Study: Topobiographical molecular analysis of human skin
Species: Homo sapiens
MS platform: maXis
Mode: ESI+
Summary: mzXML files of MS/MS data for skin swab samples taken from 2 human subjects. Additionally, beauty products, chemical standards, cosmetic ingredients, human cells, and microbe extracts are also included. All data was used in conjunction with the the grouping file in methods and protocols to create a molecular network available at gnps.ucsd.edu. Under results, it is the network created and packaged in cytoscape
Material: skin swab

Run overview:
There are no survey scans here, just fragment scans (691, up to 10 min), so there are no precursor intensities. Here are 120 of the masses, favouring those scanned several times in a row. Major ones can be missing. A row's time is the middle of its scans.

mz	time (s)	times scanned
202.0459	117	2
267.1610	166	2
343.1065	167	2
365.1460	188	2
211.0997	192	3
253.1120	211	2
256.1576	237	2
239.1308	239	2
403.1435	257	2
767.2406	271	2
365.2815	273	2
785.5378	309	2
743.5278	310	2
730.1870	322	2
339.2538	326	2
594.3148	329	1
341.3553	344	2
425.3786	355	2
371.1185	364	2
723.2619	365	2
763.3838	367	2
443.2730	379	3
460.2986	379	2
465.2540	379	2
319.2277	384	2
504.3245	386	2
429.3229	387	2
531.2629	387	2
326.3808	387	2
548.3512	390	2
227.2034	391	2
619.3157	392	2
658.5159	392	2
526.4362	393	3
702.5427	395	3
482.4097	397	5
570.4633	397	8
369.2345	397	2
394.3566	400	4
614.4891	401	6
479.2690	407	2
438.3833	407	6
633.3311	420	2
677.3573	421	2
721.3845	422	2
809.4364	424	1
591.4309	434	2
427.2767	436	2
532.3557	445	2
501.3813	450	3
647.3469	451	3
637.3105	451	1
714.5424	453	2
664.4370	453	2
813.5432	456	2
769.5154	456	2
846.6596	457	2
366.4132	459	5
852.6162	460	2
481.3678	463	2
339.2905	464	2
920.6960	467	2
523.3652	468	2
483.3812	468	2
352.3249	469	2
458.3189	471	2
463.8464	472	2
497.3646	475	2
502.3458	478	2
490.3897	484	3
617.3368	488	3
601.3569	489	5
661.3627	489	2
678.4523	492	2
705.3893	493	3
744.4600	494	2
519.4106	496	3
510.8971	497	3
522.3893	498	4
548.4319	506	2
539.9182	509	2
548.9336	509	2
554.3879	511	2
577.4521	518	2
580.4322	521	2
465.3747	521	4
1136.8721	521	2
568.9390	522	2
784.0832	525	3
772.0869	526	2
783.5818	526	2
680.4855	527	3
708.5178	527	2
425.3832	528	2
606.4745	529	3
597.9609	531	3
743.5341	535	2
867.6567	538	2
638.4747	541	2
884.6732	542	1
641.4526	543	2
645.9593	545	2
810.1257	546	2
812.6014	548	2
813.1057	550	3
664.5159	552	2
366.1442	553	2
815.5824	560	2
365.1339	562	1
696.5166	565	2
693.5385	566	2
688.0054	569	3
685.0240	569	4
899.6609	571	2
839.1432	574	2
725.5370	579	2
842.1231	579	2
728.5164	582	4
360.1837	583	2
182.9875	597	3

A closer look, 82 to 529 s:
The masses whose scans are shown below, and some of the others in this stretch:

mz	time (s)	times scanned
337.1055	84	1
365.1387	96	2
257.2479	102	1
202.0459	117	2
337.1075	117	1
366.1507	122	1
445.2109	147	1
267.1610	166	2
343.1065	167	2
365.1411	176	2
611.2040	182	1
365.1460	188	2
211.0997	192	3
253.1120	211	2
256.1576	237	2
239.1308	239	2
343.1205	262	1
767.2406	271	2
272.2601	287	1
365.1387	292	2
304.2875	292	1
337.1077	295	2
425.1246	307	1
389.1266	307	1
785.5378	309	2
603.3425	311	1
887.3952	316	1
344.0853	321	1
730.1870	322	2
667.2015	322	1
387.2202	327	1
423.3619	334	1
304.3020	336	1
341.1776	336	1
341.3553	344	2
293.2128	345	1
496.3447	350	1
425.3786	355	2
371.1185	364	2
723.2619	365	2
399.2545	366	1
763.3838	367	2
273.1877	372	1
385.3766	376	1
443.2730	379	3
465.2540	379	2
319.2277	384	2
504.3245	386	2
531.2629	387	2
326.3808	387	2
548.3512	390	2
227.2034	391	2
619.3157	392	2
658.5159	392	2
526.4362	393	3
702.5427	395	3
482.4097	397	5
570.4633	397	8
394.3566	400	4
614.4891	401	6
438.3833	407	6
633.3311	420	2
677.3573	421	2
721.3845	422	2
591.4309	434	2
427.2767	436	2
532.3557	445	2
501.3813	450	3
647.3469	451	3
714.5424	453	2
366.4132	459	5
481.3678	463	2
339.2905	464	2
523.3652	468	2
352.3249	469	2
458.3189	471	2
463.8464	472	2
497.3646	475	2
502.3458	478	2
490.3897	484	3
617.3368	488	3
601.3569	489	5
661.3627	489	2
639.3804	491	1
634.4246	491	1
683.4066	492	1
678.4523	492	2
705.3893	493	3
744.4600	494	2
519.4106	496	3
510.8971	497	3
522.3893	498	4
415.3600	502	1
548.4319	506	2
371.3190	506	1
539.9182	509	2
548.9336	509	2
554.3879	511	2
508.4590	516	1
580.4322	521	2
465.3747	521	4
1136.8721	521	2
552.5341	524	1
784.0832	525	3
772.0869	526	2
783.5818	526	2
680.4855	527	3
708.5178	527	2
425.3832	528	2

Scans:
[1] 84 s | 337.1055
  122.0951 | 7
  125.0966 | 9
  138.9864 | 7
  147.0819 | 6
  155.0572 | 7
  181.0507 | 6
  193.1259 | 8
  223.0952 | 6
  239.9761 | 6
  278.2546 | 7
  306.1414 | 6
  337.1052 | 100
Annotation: Tentative composition C15H17N2O7+. A better scan would help confirm this. Estimated probability 0.66.
Fragment ions: 223.0952: C12H15O4+ | 125.0966: C8H13O+ | 122.0951: C8H12N+

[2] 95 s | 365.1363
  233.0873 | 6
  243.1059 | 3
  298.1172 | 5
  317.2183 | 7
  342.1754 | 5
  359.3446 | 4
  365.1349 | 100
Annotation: Tentative composition C20H22NaO5+. Another ion of the same compound would help confirm this.

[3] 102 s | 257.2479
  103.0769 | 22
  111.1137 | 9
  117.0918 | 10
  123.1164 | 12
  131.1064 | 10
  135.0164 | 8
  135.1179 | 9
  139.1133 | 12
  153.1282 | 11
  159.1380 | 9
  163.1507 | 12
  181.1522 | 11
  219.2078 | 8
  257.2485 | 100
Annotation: Composition C16H33O2+; not identified further.

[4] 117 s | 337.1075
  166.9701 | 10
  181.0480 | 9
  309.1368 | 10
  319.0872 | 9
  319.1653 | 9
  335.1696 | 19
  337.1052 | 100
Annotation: Tentative composition C18H18NaO5+. Another ion of the same compound would help confirm this.

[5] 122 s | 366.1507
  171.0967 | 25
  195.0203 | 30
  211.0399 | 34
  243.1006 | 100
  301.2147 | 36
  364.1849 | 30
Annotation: Tentative composition C16H25NNaO7+. Another ion of the same compound would help confirm this. Estimated probability 0.51.
Fragment ions: 211.0399: C13H7O3+ | 171.0967: C7H16NaO3+

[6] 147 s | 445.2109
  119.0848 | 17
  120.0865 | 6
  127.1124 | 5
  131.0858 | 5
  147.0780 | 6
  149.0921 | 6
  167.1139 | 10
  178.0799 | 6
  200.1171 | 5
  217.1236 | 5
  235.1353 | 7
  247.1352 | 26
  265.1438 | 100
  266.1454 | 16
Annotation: C21H33O10+; most likely C21H32O10 as [M+H]+. No structure assigned. Estimated probability 0.82.
Ranked candidates for C21H32O10 [M+H]+: dihydrophaseic acid 4-O-glucoside, CC(C=CC1(O)C2(C)COC1(C)CC(OC1OC(CO)C(O)C(O)C1O)C2)=CC(=O)O 0.46 | other 0.54
Fragment ions: 265.1438: C15H21O4+ | 217.1236: C14H17O2+ | 147.0780: C10H11O+ | 131.0858: C10H11+ | 127.1124: C8H15O+ | 119.0848: C9H11+

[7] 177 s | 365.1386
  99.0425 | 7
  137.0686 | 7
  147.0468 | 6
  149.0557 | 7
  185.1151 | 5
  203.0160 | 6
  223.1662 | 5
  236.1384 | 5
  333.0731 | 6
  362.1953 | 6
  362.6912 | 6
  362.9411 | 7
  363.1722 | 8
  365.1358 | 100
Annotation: Tentative composition C20H22NaO5+. Another ion of the same compound would help confirm this.

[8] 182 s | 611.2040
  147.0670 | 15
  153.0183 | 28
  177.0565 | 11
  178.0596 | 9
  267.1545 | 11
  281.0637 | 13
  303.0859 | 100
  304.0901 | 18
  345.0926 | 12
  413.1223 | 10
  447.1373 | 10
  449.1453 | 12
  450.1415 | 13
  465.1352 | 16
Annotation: C28H35O15+; most likely C28H34O15 as [M+H]+. No structure assigned. Estimated probability 0.78.
Ranked candidates for C28H34O15 [M+H]+: Hesperidin, COc1ccc(C2CC(=O)c3c(O)cc(OC4OC(COC5OC(C)C(O)C(O)C5O)C(O)C(O)C4O)cc3O2)cc1O 0.10 | Neohesperidin, COc1ccc(C2CC(=O)c3c(O)cc(OC4OC(CO)C(O)C(O)C4OC4OC(C)C(O)C(O)C4O)cc3O2)cc1O 0.03 | COc1cc(C2CC(=O)c3c(O)cc(OC4OC(CO)C(O)C(O)C4OC4OC(C)C(O)C(O)C4O)cc3O2)ccc1O 0.03 | COc1ccc(C2CC(=O)c3c(O)cc(OC4OC(C)C(O)C(O)C4OC4OC(CO)C(O)C(O)C4O)cc3O2)cc1O 0.03 | other 0.81
Fragment ions: 465.1352: C22H25O11+ | 447.1373: C26H23O7+ | 345.0926: C18H17O7+ | 303.0859: C16H15O6+ | 281.0637: C13H13O7+ | 267.1545: C15H23O4+ | 153.0183: C7H5O4+

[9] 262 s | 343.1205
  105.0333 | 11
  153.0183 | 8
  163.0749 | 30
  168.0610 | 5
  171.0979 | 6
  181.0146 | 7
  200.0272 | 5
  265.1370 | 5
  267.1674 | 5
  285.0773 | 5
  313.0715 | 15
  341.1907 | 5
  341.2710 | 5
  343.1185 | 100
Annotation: Tentative composition C19H19O6+. A better scan would help confirm this.

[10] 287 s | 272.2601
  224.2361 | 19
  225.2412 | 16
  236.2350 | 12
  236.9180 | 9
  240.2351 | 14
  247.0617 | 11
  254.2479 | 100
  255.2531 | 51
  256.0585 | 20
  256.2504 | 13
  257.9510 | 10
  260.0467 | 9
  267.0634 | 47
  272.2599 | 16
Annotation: Tentative composition C16H34NO2+. Estimated probability 0.61.
Fragment ions: 272.2599: C16H34NO2+ precursor | 254.2479: C16H32NO+ | 236.2350: C16H30N+ | 224.2361: C15H30N+

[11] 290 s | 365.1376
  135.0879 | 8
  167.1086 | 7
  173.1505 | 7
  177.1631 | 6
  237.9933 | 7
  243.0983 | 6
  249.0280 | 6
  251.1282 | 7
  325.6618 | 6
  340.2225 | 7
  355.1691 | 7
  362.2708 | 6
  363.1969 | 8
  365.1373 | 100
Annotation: Tentative composition C20H22NaO5+. Another ion of the same compound would help confirm this.

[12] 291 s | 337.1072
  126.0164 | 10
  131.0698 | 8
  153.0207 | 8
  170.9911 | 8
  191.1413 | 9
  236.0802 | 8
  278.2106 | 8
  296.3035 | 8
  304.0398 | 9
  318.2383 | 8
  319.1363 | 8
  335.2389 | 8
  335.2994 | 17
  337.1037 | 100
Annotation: Composition C18H18NaO5+; not identified further. Another ion of the same compound would help confirm this.

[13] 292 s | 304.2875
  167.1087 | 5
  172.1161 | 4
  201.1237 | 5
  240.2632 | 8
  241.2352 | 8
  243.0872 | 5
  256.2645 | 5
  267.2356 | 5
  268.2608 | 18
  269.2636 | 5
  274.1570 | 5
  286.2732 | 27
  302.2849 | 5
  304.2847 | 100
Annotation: Tentative composition C17H38NO3+.

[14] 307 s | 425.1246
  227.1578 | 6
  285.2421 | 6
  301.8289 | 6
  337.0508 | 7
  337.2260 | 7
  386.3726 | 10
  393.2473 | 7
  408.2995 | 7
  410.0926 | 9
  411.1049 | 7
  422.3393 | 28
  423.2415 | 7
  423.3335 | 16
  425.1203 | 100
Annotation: Composition C21H22NaO8+; not identified further. Another ion of the same compound would help confirm this.

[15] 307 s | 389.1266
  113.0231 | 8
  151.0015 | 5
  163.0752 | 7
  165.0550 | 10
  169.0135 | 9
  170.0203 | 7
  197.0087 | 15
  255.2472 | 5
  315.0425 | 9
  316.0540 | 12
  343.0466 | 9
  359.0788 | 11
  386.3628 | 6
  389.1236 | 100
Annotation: Tentative composition C20H21O8+.

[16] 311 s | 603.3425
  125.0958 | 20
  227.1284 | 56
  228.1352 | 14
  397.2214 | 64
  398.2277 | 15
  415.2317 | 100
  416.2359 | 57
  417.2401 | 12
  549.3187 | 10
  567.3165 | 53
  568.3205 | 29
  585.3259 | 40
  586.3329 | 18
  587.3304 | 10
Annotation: Tentative composition C30H51O12+.
Fragment ions: 585.3259: C30H49O11+ | 567.3165: C30H47O10+ | 549.3187: C27H49O11+ | 415.2317: C21H35O8+ | 397.2214: C21H33O7+ | 227.1284: C12H19O4+ | 125.0958: C8H13O+

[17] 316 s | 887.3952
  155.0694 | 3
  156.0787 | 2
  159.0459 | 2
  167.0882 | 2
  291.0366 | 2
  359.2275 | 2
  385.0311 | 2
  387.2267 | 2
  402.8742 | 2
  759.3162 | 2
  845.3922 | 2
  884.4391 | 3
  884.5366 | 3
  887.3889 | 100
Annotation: Tentative composition C40H64NaO20+. Another ion of the same compound would help confirm this.

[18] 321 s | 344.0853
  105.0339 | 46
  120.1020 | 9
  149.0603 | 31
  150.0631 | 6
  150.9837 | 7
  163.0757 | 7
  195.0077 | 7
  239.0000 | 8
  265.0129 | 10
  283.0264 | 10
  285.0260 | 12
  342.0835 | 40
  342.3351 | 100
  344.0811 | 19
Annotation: Probably not a sample metabolite as such: calcium adduct ion, CaC13H22NO5S+. Estimated probability 0.51.

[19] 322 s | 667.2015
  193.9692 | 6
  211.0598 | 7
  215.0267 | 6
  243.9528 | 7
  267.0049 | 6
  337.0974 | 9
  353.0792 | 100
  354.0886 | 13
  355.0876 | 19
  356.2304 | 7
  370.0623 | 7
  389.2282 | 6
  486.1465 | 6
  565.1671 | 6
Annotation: Tentative composition C32H36NaO14+. Estimated probability 0.61.
Ranked candidates for C32H36O14 [M+Na]+: CCc1cccc(CCOc2c(O)c(OC)cc(C(=O)OCC3OC(Oc4ccc(C(=O)O)cc4OC)C(O)C(O)C3O)c2O)c1 0.05 | COc1cc(OC2OC(COC(C)=O)C(OC(C)=O)C(OC(C)=O)C2OC(C)=O)ccc1C(=O)Cc1ccc2c(c1)OCCCO2 (in silico) 0.04 | COc1cc2c(c(OC3OC(COC(C)=O)C(OC(C)=O)C(OC(C)=O)C3OC(C)=O)c1)CCC(c1ccc(OC(C)=O)cc1)O2 0.03 | other 0.88
Fragment ions: 355.0876: C12H19O12+ | 211.0598: C10H11O5+

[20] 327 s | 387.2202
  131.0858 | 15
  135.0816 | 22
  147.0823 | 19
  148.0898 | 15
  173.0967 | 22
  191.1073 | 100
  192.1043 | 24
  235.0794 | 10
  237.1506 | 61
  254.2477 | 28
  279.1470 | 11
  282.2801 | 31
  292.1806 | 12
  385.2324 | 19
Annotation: Tentative composition C23H31O5+.

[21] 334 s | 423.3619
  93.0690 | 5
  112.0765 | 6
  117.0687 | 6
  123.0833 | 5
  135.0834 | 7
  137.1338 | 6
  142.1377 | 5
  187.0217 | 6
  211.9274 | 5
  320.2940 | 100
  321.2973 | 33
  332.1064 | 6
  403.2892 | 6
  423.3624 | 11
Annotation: Tentative composition C25H47N2O3+. A better scan would help confirm this. Estimated probability 0.71.
Ranked candidates for C25H48N2O4 [M+H-H2O]+: CCCCCCC(O)CC=CCCCCCCCC(=O)NCCC[N+](C)(C)CC(=O)[O-] 0.24 | other 0.76
Fragment ions: 320.2940: C21H38NO+ | 117.0687: C9H9+ | 112.0765: C6H10NO+ | 93.0690: C7H9+

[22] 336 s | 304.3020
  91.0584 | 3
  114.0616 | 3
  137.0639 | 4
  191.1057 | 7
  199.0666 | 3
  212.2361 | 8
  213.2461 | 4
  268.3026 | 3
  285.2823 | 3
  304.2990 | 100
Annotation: Composition C21H38N+; not identified further.

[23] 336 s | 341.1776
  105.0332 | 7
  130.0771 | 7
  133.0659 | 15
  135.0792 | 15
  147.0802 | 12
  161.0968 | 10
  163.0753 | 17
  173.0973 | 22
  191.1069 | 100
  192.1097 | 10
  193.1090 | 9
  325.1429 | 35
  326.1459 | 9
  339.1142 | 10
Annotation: Likely Bisphenol A diglycidyl ether, CC(C)(c1ccc(OCC2CO2)cc1)c1ccc(OCC2CO2)cc1 or a close isomer (C21H24O4, [M+H]+). A better scan would help confirm this. Estimated probability 0.74.
Ranked candidates for C21H24O4 [M+H]+: Bisphenol A diglycidyl ether, CC(C)(c1ccc(OCC2CO2)cc1)c1ccc(OCC2CO2)cc1 0.41 | CC(C)(c1ccc(OCC2CO2)cc1)c1ccc(C2COOC2)cc1 0.06 | other 0.53
Fragment ions: 325.1429: C20H21O4+ | 191.1069: C12H15O2+ | 163.0753: C10H11O2+ | 161.0968: C11H13O+ | 147.0802: C10H11O+ | 135.0792: C9H11O+ | 133.0659: C9H9O+ | 105.0332: C7H5O+

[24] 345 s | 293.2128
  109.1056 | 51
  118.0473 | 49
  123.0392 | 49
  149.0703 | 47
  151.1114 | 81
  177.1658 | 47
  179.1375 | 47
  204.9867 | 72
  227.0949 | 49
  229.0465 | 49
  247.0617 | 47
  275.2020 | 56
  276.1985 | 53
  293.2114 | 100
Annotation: Tentative composition C18H29O3+. A better scan would help confirm this. Much of the strong signal is not assigned to this ion.

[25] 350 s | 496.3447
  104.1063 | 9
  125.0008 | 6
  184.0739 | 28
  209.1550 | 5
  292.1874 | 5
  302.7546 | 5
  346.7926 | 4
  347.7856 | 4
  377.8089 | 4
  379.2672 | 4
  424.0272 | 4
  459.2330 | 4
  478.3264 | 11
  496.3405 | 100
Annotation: Tentative composition C24H51NO7P+. Estimated probability 0.58.
Fragment ions: 496.3405: C24H51NO7P+ precursor | 478.3264: C24H49NO6P+ | 125.0008: C2H6O4P+ | 104.1063: C5H14NO+

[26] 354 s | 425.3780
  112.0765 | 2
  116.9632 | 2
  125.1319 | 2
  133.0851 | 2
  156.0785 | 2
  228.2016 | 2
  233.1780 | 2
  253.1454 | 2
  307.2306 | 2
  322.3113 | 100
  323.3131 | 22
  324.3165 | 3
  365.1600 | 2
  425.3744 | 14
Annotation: [M+H]+ of C25H48N2O3; a weak lead is CCCCCCCCC=CCCCCCCCC(=O)NCCC[N+](C)(C)CC(=O)[O-] or something close to it. Estimated probability 0.67.
Fragment ions: 425.3744: C25H49N2O3+ precursor | 322.3113: C21H40NO+

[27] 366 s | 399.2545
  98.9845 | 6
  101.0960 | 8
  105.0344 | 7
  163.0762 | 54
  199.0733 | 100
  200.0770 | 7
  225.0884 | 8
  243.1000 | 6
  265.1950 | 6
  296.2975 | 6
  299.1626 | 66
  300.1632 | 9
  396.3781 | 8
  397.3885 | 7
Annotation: C18H40O7P+; most likely C18H39O7P as [M+H]+. No structure assigned. Estimated probability 0.77.
Fragment ions: 299.1626: C12H28O6P+ | 243.1000: C8H20O6P+ | 225.0884: C8H18O5P+ | 163.0762: C10H11O2+ | 105.0344: C7H5O+ | 101.0960: C6H13O+ | 98.9845: H4O4P+

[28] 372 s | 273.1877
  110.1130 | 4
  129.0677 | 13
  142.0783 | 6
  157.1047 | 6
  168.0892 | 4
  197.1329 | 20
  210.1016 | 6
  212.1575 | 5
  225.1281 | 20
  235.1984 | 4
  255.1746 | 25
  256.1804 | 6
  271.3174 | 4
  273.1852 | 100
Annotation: [M+H]+ of C18H24O2; best candidate, uncertain: Galaxolidone, CC1COC(=O)c2cc3c(cc21)C(C)(C)C(C)C3(C)C. Estimated probability 0.60.
Ranked candidates for C18H24O2 [M+H]+: Galaxolidone, CC1COC(=O)c2cc3c(cc21)C(C)(C)C(C)C3(C)C 0.60 | other 0.40
Fragment ions: 273.1852: C18H25O2+ precursor | 255.1746: C18H23O+ | 225.1281: C16H17O+ | 197.1329: C15H17+ | 129.0677: C10H9+

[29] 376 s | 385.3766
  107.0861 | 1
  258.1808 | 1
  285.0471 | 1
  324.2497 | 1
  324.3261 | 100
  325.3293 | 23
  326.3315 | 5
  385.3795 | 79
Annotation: C23H49N2O2+; most likely C23H48N2O2 as [M+H]+. No structure assigned. Estimated probability 0.72.
Ranked candidates for C23H48N2O2 [M+H]+: N,N-dimethyl-3-(octadecanoylamino)propan-1-amine oxide, CCCCCCCCCCCCCCCCCC(=O)NCCC[N+](C)(C)[O-] 0.49 | other 0.51
Fragment ions: 385.3795: C23H49N2O2+ precursor | 324.3261: C21H42NO+

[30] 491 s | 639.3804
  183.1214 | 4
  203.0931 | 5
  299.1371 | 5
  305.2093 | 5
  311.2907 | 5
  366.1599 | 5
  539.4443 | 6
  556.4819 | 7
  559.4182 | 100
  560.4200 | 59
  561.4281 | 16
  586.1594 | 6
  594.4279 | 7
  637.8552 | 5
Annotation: Tentative composition C29H60NaO11S+. A better scan would help confirm this. Estimated probability 0.72.
Ranked candidates for C29H60O11S [M+Na]+: CCCCCCCCCCCCCCCOCCOCCOCCOCCOCCOCCOCCOS(=O)(=O)O (in silico) 0.13 | other 0.87
Fragment ions: 559.4182: C29H60NaO8+ | 311.2907: C20H39O2+

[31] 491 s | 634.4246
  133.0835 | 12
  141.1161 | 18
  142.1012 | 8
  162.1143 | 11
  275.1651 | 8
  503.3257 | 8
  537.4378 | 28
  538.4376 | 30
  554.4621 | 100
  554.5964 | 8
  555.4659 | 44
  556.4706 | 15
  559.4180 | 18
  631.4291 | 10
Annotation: Tentative composition C29H64NO11S+. A better scan would help confirm this.

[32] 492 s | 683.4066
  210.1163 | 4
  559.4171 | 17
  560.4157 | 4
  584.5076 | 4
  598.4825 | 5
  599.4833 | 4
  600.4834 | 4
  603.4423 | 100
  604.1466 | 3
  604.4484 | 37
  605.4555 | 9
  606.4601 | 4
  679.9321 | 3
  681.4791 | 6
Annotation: Tentative composition C31H64NaO12S+. A better scan would help confirm this. Estimated probability 0.71.
Ranked candidates for C31H64O12S [M+Na]+: CCCCCCCCCCCCCCCOCCOCCOCCOCCOCCOCCOCCOCCOS(=O)(=O)O (in silico) 0.13 | other 0.87
Fragment ions: 603.4423: C31H64NaO9+ | 559.4171: C29H60NaO8+

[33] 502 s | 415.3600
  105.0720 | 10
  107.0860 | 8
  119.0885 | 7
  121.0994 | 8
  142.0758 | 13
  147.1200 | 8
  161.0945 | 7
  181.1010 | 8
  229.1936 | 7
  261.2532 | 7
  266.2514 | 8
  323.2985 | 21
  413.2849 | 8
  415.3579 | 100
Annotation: Tentative composition C28H47O2+. A better scan would help confirm this.

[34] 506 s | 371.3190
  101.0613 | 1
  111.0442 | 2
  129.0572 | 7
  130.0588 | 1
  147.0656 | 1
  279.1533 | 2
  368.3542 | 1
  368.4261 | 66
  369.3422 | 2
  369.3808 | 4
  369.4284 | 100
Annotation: Composition C22H43O4+; not identified further. Much of the strong signal is not assigned to this ion.

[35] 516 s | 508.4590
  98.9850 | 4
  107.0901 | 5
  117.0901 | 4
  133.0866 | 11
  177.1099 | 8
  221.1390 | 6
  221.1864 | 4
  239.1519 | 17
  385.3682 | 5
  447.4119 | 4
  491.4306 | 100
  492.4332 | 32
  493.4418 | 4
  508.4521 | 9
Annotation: C28H62NO6+; most likely C28H58O6 as [M+NH4]+. No structure assigned. Estimated probability 0.90. Class: Organooxygen compounds. A better scan would help confirm this.
Ranked candidates for C28H58O6 [M+NH4]+: 2-[2-[2-[2-(2-octadecoxyethoxy)ethoxy]ethoxy]ethoxy]ethanol, CCCCCCCCCCCCCCCCCCOCCOCCOCCOCCOCCO 0.36 | other 0.64
Fragment ions: 508.4521: C28H62NO6+ precursor | 491.4306: C28H59O6+

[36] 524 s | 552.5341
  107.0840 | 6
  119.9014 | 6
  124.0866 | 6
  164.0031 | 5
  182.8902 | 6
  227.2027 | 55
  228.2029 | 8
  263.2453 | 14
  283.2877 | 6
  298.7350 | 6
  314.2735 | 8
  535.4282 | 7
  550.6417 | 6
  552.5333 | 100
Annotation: Tentative composition C35H70NO3+.

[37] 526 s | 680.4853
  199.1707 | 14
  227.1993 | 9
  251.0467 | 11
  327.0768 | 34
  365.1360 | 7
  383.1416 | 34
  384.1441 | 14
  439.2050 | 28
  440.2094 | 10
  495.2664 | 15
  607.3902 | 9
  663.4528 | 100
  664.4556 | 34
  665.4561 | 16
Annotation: Likely Tris(2,4-di-tert-butylphenyl)phosphate, CC(C)(C)c1ccc(OP(=O)(Oc2ccc(C(C)(C)C)cc2C(C)(C)C)Oc2ccc(C(C)(C)C)cc2C(C)(C)C)c(C(C)(C)C)c1 (C42H63O4P, [M+NH4]+). Estimated probability 0.82.
Ranked candidates for C42H63O4P [M+NH4]+: Tris(2,4-di-tert-butylphenyl)phosphate, CC(C)(C)c1ccc(OP(=O)(Oc2ccc(C(C)(C)C)cc2C(C)(C)C)Oc2ccc(C(C)(C)C)cc2C(C)(C)C)c(C(C)(C)C)c1 0.82 | other 0.18
Fragment ions: 663.4528: C42H64O4P+ | 607.3902: C38H56O4P+ | 495.2664: C30H40O4P+ | 439.2050: C26H32O4P+ | 383.1416: C22H24O4P+

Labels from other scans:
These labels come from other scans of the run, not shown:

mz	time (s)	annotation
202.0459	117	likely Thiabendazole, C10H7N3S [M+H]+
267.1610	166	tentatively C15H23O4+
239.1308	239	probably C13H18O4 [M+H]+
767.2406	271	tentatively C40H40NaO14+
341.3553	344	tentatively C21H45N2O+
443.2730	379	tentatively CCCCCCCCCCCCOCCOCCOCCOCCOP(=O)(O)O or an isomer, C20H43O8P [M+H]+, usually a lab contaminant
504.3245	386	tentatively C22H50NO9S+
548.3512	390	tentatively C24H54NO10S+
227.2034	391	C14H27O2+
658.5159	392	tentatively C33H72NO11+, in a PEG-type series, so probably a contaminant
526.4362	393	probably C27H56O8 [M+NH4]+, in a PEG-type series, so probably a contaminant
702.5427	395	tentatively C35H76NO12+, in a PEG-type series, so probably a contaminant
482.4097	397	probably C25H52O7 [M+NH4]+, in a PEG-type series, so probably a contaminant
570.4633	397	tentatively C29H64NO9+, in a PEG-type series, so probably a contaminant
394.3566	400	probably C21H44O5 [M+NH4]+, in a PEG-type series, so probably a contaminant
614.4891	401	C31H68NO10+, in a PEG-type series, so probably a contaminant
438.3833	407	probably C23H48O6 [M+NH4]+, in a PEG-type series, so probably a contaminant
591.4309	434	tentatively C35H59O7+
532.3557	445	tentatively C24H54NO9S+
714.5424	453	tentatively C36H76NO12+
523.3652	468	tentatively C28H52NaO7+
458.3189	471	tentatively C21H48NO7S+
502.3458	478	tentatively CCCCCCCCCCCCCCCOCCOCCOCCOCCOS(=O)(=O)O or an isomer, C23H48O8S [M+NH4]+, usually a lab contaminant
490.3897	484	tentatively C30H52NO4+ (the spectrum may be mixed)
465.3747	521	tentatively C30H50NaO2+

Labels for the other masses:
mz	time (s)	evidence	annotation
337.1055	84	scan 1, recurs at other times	tentatively C15H17N2O7+ (perhaps background, or a peak's tail)
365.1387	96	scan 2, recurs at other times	tentatively C20H22NaO5+ (perhaps background, or a peak's tail)
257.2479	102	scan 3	probably C16H33O2+
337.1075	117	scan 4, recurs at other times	tentatively C18H18NaO5+ (perhaps background, or a peak's tail)
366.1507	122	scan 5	tentatively C16H25NNaO7+
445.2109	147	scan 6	probably C21H32O10 [M+H]+
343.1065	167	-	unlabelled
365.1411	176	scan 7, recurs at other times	tentatively C20H22NaO5+ (perhaps background, or a peak's tail)
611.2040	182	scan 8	probably C28H34O15 [M+H]+
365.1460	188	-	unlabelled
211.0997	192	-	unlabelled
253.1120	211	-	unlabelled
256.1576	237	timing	probably [M+NH4]+ of the molecule that gives 239.1308 (C13H18O4)
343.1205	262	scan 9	tentatively C19H19O6+
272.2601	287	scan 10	tentatively C16H34NO2+
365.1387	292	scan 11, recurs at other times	tentatively C20H22NaO5+ (perhaps background, or a peak's tail)
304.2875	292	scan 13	tentatively C17H38NO3+
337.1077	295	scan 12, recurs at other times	probably C18H18NaO5+ (perhaps background, or a peak's tail)
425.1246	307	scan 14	probably C21H22NaO8+
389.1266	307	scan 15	tentatively C20H21O8+
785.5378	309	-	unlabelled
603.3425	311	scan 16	tentatively C30H51O12+
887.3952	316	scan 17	tentatively C40H64NaO20+
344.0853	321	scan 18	probably a calcium adduct ion
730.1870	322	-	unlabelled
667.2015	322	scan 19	tentatively C32H36NaO14+
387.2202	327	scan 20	tentatively C23H31O5+
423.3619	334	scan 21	tentatively C25H47N2O3+
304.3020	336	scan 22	probably C21H38N+
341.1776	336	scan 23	likely Bisphenol A diglycidyl ether or an isomer, C21H24O4 [M+H]+, usually a lab contaminant
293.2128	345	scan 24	tentatively C18H29O3+ (the spectrum may be mixed)
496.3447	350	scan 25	tentatively C24H51NO7P+
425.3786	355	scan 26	tentatively CCCCCCCCC=CCCCCCCCC(=O)NCCC[N+](C)(C)CC(=O)[O-] or an isomer, C25H48N2O3 [M+H]+, usually a lab contaminant
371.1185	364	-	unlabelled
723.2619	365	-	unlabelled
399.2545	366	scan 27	probably C18H39O7P [M+H]+
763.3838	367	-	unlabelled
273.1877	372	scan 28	tentatively Galaxolidone, C18H24O2 [M+H]+, usually a lab contaminant
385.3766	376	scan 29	probably C23H48N2O2 [M+H]+
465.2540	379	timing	probably [M+Na]+ of the molecule that gives 443.2730 (tentatively CCCCCCCCCCCCOCCOCCOCCOCCOP(=O)(O)O or an isomer), usually a lab contaminant
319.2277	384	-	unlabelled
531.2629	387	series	likely a PEG-type polymer or detergent, one of a series with steps of C2H4O
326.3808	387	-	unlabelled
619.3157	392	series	likely a PEG-type polymer or detergent, one of a series with steps of C2H4O
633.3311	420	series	likely a PEG-type polymer or detergent, one of a series with steps of C2H4O
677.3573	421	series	likely a PEG-type polymer or detergent, one of a series with steps of C2H4O
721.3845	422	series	likely a PEG-type polymer or detergent, one of a series with steps of C2H4O
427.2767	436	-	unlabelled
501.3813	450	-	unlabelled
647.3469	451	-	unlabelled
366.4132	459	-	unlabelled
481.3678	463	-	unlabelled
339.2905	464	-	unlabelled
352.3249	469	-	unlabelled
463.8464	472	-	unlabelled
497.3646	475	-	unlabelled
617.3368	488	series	likely a PEG-type polymer or detergent, one of a series with steps of C2H4O
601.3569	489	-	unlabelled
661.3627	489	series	likely a PEG-type polymer or detergent, one of a series with steps of C2H4O
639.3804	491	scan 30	tentatively C29H60NaO11S+
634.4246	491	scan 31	tentatively C29H64NO11S+
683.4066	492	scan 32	tentatively C31H64NaO12S+
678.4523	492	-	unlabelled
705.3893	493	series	likely a PEG-type polymer or detergent, one of a series with steps of C2H4O
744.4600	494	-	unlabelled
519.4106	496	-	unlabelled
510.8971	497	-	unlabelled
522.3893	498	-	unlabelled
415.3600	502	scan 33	tentatively C28H47O2+
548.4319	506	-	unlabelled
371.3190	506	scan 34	probably C22H43O4+ (the spectrum may be mixed)
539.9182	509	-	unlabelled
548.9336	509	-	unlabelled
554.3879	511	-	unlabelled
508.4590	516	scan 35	probably C28H58O6 [M+NH4]+
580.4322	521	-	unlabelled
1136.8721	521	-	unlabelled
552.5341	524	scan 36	tentatively C35H70NO3+
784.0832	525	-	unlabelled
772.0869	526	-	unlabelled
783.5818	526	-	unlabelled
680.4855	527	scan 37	likely Tris(2,4-di-tert-butylphenyl)phosphate, C42H63O4P [M+NH4]+, usually a lab contaminant
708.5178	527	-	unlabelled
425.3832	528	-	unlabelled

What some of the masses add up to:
- At 239 s, 2 masses probably come from one molecule, C13H18O4: 239.1308 [M+H]+ and 256.1576 [M+NH4]+.
- At 379 s, 2 masses probably come from one molecule, tentatively CCCCCCCCCCCCOCCOCCOCCOCCOP(=O)(O)O or an isomer (C20H43O8P), usually a lab contaminant: 443.2730 [M+H]+ and 465.2540 [M+Na]+.